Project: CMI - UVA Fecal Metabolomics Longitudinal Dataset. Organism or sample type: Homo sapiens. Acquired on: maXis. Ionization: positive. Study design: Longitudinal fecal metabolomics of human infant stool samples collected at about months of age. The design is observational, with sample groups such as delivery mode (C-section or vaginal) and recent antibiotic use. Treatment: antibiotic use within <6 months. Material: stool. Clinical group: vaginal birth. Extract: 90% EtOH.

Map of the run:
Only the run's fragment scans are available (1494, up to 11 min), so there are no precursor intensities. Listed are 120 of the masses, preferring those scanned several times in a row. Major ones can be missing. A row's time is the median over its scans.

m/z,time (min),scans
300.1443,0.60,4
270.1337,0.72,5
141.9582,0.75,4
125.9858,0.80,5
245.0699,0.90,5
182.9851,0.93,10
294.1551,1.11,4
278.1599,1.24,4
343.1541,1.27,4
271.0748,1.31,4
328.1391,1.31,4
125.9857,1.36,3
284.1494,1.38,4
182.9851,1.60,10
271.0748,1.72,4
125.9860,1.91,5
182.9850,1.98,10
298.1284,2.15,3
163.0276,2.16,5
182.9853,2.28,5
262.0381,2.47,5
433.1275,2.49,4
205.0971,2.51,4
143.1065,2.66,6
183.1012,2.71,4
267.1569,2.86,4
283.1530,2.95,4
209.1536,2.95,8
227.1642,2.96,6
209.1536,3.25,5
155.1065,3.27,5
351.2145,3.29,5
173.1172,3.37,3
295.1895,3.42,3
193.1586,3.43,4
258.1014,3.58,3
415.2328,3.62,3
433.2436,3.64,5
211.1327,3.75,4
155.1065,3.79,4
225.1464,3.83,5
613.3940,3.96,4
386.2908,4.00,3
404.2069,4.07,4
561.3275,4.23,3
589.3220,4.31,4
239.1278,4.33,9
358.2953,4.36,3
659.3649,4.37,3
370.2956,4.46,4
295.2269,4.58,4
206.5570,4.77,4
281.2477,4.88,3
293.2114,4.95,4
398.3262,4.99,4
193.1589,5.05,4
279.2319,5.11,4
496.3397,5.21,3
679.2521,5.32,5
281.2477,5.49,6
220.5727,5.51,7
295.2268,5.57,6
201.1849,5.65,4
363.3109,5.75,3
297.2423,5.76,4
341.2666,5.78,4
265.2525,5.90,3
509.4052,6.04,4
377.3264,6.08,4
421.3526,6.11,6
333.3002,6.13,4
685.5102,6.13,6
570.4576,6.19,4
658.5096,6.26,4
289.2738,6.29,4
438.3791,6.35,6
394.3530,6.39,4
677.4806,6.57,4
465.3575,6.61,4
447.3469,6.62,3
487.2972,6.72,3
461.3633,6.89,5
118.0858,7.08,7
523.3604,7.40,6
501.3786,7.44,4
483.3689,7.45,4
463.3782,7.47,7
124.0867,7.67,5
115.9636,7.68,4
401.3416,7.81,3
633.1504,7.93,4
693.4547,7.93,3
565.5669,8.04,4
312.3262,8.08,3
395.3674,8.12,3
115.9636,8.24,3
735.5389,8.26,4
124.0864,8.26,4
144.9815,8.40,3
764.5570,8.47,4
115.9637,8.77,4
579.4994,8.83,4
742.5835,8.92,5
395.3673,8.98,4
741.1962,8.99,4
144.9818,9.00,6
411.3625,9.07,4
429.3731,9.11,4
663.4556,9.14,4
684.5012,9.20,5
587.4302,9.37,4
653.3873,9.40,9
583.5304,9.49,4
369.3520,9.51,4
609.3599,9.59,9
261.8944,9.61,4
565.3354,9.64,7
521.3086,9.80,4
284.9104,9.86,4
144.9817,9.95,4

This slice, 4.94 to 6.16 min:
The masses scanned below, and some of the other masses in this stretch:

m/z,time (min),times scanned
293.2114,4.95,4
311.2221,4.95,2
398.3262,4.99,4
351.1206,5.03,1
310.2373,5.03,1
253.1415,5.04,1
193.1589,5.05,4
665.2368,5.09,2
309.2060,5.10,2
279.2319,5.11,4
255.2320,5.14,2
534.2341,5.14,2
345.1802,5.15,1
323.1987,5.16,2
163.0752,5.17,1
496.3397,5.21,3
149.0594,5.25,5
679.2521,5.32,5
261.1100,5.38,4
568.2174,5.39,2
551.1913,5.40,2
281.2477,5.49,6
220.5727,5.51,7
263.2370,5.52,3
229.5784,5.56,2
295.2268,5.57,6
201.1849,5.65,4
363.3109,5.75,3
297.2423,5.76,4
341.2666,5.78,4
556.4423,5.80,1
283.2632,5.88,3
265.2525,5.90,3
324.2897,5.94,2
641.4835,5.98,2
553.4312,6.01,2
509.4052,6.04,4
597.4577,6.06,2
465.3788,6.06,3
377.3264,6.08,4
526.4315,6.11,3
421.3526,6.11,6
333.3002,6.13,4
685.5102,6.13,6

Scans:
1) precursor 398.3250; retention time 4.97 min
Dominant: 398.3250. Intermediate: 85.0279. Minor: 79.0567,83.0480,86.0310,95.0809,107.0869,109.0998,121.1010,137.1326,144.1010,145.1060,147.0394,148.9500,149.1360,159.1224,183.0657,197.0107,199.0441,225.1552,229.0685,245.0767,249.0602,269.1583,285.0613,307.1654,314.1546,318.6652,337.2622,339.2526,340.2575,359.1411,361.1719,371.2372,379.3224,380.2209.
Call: CAR 16:1, C23H43NO4, [M+H]+; acylcarnitine by its class-specific fragments.
Assigned peaks: m/z 398.3250 C23H44NO4+ (precursor); m/z 339.2526 C20H35O4+ loss of C3H9N; m/z 183.0657 C9H11O4+; m/z 144.1010 C7H14NO2+; m/z 137.1326 C10H17+; m/z 121.1010 C9H13+; m/z 85.0279 C4H5O2+

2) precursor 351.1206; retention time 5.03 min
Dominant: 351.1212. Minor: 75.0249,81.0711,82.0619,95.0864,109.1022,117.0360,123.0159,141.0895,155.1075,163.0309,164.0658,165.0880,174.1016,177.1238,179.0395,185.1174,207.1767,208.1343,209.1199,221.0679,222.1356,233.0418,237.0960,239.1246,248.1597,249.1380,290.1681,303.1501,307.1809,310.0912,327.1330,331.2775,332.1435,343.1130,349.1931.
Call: Composition C19H20NaO5+; not identified further. Another ion of the same compound would help confirm this.

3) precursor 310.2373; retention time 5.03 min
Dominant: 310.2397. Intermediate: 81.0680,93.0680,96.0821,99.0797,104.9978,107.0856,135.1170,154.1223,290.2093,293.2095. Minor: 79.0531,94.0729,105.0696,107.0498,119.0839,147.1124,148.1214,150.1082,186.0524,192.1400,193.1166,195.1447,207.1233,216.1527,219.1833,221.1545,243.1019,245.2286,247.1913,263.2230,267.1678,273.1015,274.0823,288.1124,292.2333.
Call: Mass differences fit NH3 to 293.2095. Fragments with one fitting formula: 154.1223 C9H16NO+, 135.1170 C10H15+, 107.0856 C8H11+, 105.0696 C8H9+.

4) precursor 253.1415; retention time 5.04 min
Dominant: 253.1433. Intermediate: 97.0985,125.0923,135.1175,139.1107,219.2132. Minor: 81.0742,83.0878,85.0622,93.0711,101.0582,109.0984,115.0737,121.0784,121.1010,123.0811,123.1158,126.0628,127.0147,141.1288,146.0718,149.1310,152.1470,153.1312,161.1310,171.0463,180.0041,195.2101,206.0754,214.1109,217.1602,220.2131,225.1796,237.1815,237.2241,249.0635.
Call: Fragments with one fitting formula: 121.1010 C9H13+.

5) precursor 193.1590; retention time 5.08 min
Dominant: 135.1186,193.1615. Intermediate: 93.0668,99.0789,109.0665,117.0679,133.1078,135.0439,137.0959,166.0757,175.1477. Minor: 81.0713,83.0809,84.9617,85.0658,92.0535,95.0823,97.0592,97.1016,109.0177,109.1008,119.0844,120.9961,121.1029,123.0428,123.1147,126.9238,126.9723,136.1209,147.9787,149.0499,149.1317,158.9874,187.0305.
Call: Mass differences fit H2O to 175.1477, C4H8 to 137.0959. Fragments with one fitting formula: 137.0959 C9H13O+, 109.1008 C8H13+.

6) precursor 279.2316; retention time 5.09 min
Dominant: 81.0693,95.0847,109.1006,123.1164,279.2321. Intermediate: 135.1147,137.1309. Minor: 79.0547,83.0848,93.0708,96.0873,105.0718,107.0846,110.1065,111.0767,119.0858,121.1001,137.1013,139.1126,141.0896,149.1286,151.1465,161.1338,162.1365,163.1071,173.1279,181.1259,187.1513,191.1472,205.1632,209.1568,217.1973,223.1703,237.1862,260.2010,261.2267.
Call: Probably FA 18:3, C18H30O2, as [M+H]+.
Assigned peaks: m/z 279.2321 C18H31O2+ (precursor); m/z 123.1164 C9H15+; m/z 121.1001 C9H13+; m/z 119.0858 C9H11+; m/z 109.1006 C8H13+; m/z 107.0846 C8H11+; m/z 95.0847 C7H11+; m/z 83.0848 C6H11+; m/z 81.0693 C6H9+; m/z 79.0547 C6H7+

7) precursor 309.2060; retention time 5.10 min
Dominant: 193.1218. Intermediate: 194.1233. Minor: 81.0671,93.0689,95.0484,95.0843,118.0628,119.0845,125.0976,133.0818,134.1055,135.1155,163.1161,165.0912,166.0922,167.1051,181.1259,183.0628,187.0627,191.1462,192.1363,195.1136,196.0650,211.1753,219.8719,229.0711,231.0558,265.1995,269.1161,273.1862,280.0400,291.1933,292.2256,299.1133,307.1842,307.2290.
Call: Ion C18H29O4+, likely [M+H]+ of C18H28O4; structure open.
Assigned peaks: m/z 193.1218 C12H17O2+; m/z 165.0912 C10H13O2+; m/z 119.0845 C9H11+; m/z 95.0843 C7H11+; m/z 95.0484 C6H7O+; m/z 93.0689 C7H9+

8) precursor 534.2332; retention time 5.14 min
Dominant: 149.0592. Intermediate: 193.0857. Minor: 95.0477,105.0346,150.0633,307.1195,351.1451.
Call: Ion C27H36NO10+, likely [M+NH4]+ of C27H32O10; structure open.
Possible structures for C27H32O10 [M+NH4]+ (probability): O=C(CCCC(=O)OCCOCCOC(=O)c1ccccc1)OCCOCCOC(=O)c1ccccc1 (in silico) 0.20; none of these 0.80
Assigned peaks: m/z 193.0857 C11H13O3+; m/z 149.0592 C9H9O2+

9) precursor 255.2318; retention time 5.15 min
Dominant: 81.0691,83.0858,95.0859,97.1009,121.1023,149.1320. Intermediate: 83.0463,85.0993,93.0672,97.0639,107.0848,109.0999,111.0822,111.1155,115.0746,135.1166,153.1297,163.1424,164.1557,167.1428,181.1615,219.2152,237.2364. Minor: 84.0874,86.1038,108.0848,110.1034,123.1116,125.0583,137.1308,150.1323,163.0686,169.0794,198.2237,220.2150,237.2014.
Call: Composition C16H31O2+; not identified further.

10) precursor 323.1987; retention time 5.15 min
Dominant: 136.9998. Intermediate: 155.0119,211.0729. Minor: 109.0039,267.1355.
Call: [M+H]+ of C15H31O5P, probably butyl 3-dibutoxyphosphorylpropanoate, CCCCOC(=O)CCP(=O)(OCCCC)OCCCC. Class: Organic phosphonic acids and derivatives.
Possible structures for C15H31O5P [M+H]+ (probability): butyl 3-dibutoxyphosphorylpropanoate, CCCCOC(=O)CCP(=O)(OCCCC)OCCCC 0.71; none of these 0.29
Assigned peaks: m/z 267.1355 C11H24O5P+ loss of C4H8; m/z 211.0729 C7H16O5P+; m/z 136.9998 C3H6O4P+; m/z 109.0039 C2H6O3P+

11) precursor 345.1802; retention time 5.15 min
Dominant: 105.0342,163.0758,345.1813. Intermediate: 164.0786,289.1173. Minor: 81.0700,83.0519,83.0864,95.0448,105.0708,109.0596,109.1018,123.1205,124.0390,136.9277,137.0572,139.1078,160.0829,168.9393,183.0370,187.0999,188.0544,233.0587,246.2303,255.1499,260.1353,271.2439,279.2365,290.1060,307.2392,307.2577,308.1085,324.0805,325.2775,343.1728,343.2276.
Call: Comes out with scan 10, and the two masses fit one molecule, C15H31O5P, as [M+H]+ there and [M+Na]+ here. Without that clue: Ion C19H25N2O4+, likely [M+H]+ of C19H24N2O4; structure open. This scan alone may not settle the call.
Assigned peaks: m/z 345.1813 C19H25N2O4+ (precursor); m/z 289.1173 C15H17N2O4+ loss of C4H8; m/z 163.0758 C10H11O2+; m/z 124.0390 C6H6NO2+; m/z 109.1018 C8H13+; m/z 109.0596 C2H9N2O3+; m/z 105.0342 C7H5O+; m/z 81.0700 C6H9+

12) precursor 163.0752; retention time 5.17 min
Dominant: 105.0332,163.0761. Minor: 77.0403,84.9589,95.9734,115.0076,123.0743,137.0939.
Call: Ion C10H11O2+, likely [M+H]+ of C10H10O2; structure open. This scan alone may not settle the call.
Possible structures (probability): CC(C)C(=O)c1ccc(O)c(O)c1 as [M+H-H2O]+ 0.11; Benzoylacetone, CC(=O)CC(=O)c1ccccc1 as [M+H]+ 0.05; 1-(7-methoxycyclohepta-1,3,4,6-tetraen-1-yl)ethanone, COC1=CC=C=CC=C1C(C)=O as [M+H]+ 0.03; none of these 0.81
Assigned peaks: m/z 163.0761 C10H11O2+ (precursor); m/z 105.0332 C7H5O+ loss of C3H6O

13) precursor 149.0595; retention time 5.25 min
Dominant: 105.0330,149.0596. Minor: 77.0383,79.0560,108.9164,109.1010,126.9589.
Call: Composition C9H9O2+; not identified further.
Possible structures (probability): 2-Hydroxyethyl benzoate, O=C(OCCO)c1ccccc1 as [M+H-H2O]+ 0.21; 2-phenyl-1,3-dioxolan-2-ol, OC1(c2ccccc2)OCCO1 as [M+H-H2O]+ 0.06; Vinyl benzoate, C=COC(=O)c1ccccc1 as [M+H]+ 0.06; Cinnamic acid, O=C(O)C=Cc1ccccc1 as [M+H]+ 0.04; none of these 0.63
Assigned peaks: m/z 149.0596 C9H9O2+ (precursor); m/z 105.0330 C7H5O+ loss of C2H4O; m/z 77.0383 C6H5+ loss of C3H4O2

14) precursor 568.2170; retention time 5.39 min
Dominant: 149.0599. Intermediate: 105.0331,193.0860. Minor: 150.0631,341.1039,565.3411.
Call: Ion C30H34NO10+, likely [M+NH4]+ of C30H30O10; structure open.
Possible structures for C30H30O10 [M+NH4]+ (probability): O=C(OCCOCCOC(=O)c1ccccc1C(=O)OCCOCCOC(=O)c1ccccc1)c1ccccc1 (in silico) 0.19; none of these 0.81
Assigned peaks: m/z 193.0860 C11H13O3+; m/z 149.0599 C9H9O2+; m/z 105.0331 C7H5O+

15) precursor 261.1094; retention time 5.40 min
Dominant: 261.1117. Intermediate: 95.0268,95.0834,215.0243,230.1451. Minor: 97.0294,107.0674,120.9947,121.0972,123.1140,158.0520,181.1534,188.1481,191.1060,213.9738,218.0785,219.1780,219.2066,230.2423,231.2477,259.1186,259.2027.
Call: Mass differences fit SO3 to 181.1534. Fragments with one fitting formula: 121.0972 C4H13N2O2+.

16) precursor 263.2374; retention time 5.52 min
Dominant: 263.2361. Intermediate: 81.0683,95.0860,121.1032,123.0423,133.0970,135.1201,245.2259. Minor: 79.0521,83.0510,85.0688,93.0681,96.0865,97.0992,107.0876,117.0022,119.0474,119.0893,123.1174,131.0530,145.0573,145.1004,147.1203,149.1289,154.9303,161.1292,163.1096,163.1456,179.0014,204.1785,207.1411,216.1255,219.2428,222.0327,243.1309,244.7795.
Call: Composition C18H31O+; not identified further. Much of the strong signal is not assigned to this ion.

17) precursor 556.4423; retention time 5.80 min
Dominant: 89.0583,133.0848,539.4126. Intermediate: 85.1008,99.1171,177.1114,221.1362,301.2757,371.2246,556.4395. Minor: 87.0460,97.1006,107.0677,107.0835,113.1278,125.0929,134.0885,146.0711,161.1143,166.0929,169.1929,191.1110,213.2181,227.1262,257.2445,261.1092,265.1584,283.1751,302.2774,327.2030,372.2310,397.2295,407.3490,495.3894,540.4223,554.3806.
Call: Ion C28H62NO9+, likely [M+NH4]+ of C28H58O9; structure open. This scan alone may not settle the call.
Possible structures for C28H58O9 [M+NH4]+ (probability): Octaethylene glycol monododecyl ether, CCCCCCCCCCCCOCCOCCOCCOCCOCCOCCOCCOCCO 0.38; none of these 0.62
Assigned peaks: m/z 556.4395 C28H62NO9+ (precursor); m/z 539.4126 C28H59O9+ loss of NH3; m/z 495.3894 C26H55O8+ loss of C2H7NO; m/z 301.2757 C21H35N+•; m/z 283.1751 C12H27O7+; m/z 177.1114 C8H17O4+; m/z 133.0848 C6H13O3+; m/z 99.1171 C7H15+; m/z 97.1006 C7H13+; m/z 85.1008 C6H13+

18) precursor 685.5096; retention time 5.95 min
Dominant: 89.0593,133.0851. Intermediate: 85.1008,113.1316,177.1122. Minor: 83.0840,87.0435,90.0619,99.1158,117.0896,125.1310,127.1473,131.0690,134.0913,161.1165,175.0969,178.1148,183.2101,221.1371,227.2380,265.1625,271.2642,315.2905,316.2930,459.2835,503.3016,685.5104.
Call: [M+H]+ of C35H72O12; a weak lead is CCCCCCCCCCCCCOCCOCCOCCOCCOCCOCCOCCOCCOCCOCCOCCO or something close to it.
Possible structures for C35H72O12 [M+H]+ (probability): CCCCCCCCCCCCCOCCOCCOCCOCCOCCOCCOCCOCCOCCOCCOCCO 0.37; CC(C)CCCCCCCCCCOCCOCCOCCOCCOCCOCCOCCOCCOCCOCCOCCO 0.04; none of these 0.59
Assigned peaks: m/z 685.5104 C35H73O12+ (precursor); m/z 221.1371 C10H21O5+; m/z 183.2101 C13H27+; m/z 177.1122 C8H17O4+; m/z 175.0969 C8H15O4+; m/z 133.0851 C6H13O3+; m/z 127.1473 C9H19+; m/z 113.1316 C8H17+; m/z 99.1158 C7H15+; m/z 89.0593 C4H9O2+; m/z 87.0435 C4H7O2+; m/z 85.1008 C6H13+

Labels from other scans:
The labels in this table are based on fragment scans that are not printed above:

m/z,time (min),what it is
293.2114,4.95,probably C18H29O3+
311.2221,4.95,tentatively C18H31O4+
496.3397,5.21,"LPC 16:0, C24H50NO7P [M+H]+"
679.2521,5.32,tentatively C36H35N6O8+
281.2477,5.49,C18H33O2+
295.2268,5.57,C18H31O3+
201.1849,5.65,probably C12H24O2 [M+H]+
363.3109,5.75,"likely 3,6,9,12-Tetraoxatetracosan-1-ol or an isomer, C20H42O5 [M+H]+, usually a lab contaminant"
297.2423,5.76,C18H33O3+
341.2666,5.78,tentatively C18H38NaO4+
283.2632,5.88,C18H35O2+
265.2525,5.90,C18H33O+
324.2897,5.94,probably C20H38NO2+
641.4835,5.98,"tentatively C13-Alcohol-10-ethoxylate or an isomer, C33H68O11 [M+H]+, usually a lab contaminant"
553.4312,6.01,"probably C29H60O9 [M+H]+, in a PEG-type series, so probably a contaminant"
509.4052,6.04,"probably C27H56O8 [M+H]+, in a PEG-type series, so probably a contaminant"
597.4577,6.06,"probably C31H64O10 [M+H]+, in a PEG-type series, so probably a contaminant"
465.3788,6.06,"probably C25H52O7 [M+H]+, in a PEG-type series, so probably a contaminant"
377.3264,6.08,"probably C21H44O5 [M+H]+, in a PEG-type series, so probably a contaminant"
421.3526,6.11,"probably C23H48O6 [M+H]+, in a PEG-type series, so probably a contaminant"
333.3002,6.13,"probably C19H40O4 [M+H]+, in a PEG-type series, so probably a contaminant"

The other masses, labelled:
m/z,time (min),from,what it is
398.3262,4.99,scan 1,"CAR 16:1, C23H43NO4 [M+H]+"
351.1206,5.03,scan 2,probably C19H20NaO5+
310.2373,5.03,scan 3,unknown
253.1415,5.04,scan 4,unknown
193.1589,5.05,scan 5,unknown
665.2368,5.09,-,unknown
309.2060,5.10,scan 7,probably C18H28O4 [M+H]+
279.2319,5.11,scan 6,"likely FA 18:3, C18H30O2 [M+H]+"
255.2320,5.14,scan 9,probably C16H31O2+
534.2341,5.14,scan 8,probably C27H32O10 [M+NH4]+
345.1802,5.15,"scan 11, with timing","probably C19H24N2O4 [M+H]+, though it may just be [M+Na]+ of the molecule that gives 323.1987 (likely butyl 3-dibutoxyphosphorylpropanoate), usually a lab contaminant"
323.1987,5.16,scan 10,"likely butyl 3-dibutoxyphosphorylpropanoate, C15H31O5P [M+H]+, usually a lab contaminant"
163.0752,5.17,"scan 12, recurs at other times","probably C10H10O2 [M+H]+ (perhaps background, or a peak's tail)"
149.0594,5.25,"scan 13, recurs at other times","C9H9O2+ (perhaps background, or a peak's tail)"
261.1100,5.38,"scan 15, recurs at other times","unknown (perhaps background, or a peak's tail)"
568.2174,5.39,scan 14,probably C30H30O10 [M+NH4]+
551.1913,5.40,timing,probably [M+H]+ of the molecule that gives 568.2174 (C30H30O10)
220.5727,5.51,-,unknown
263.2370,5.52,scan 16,probably C18H31O+ (the spectrum may be mixed)
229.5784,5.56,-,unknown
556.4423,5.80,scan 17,probably C28H58O9 [M+NH4]+
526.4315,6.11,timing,"probably [M+NH4]+ of the molecule that gives 509.4052 (C27H56O8), in a PEG-type series, so probably a contaminant"
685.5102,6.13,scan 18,"tentatively CCCCCCCCCCCCCOCCOCCOCCOCCOCCOCCOCCOCCOCCOCCOCCO or an isomer, C35H72O12 [M+H]+, usually a lab contaminant"

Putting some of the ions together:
- At 5.39 min, 2 masses probably come from one molecule, C30H30O10: 568.2174 [M+NH4]+ and 551.1913 [M+H]+.
- At 6.04 min, 2 masses probably come from one molecule, C27H56O8, in a PEG-type series, so probably a contaminant: 509.4052 [M+H]+ and 526.4315 [M+NH4]+.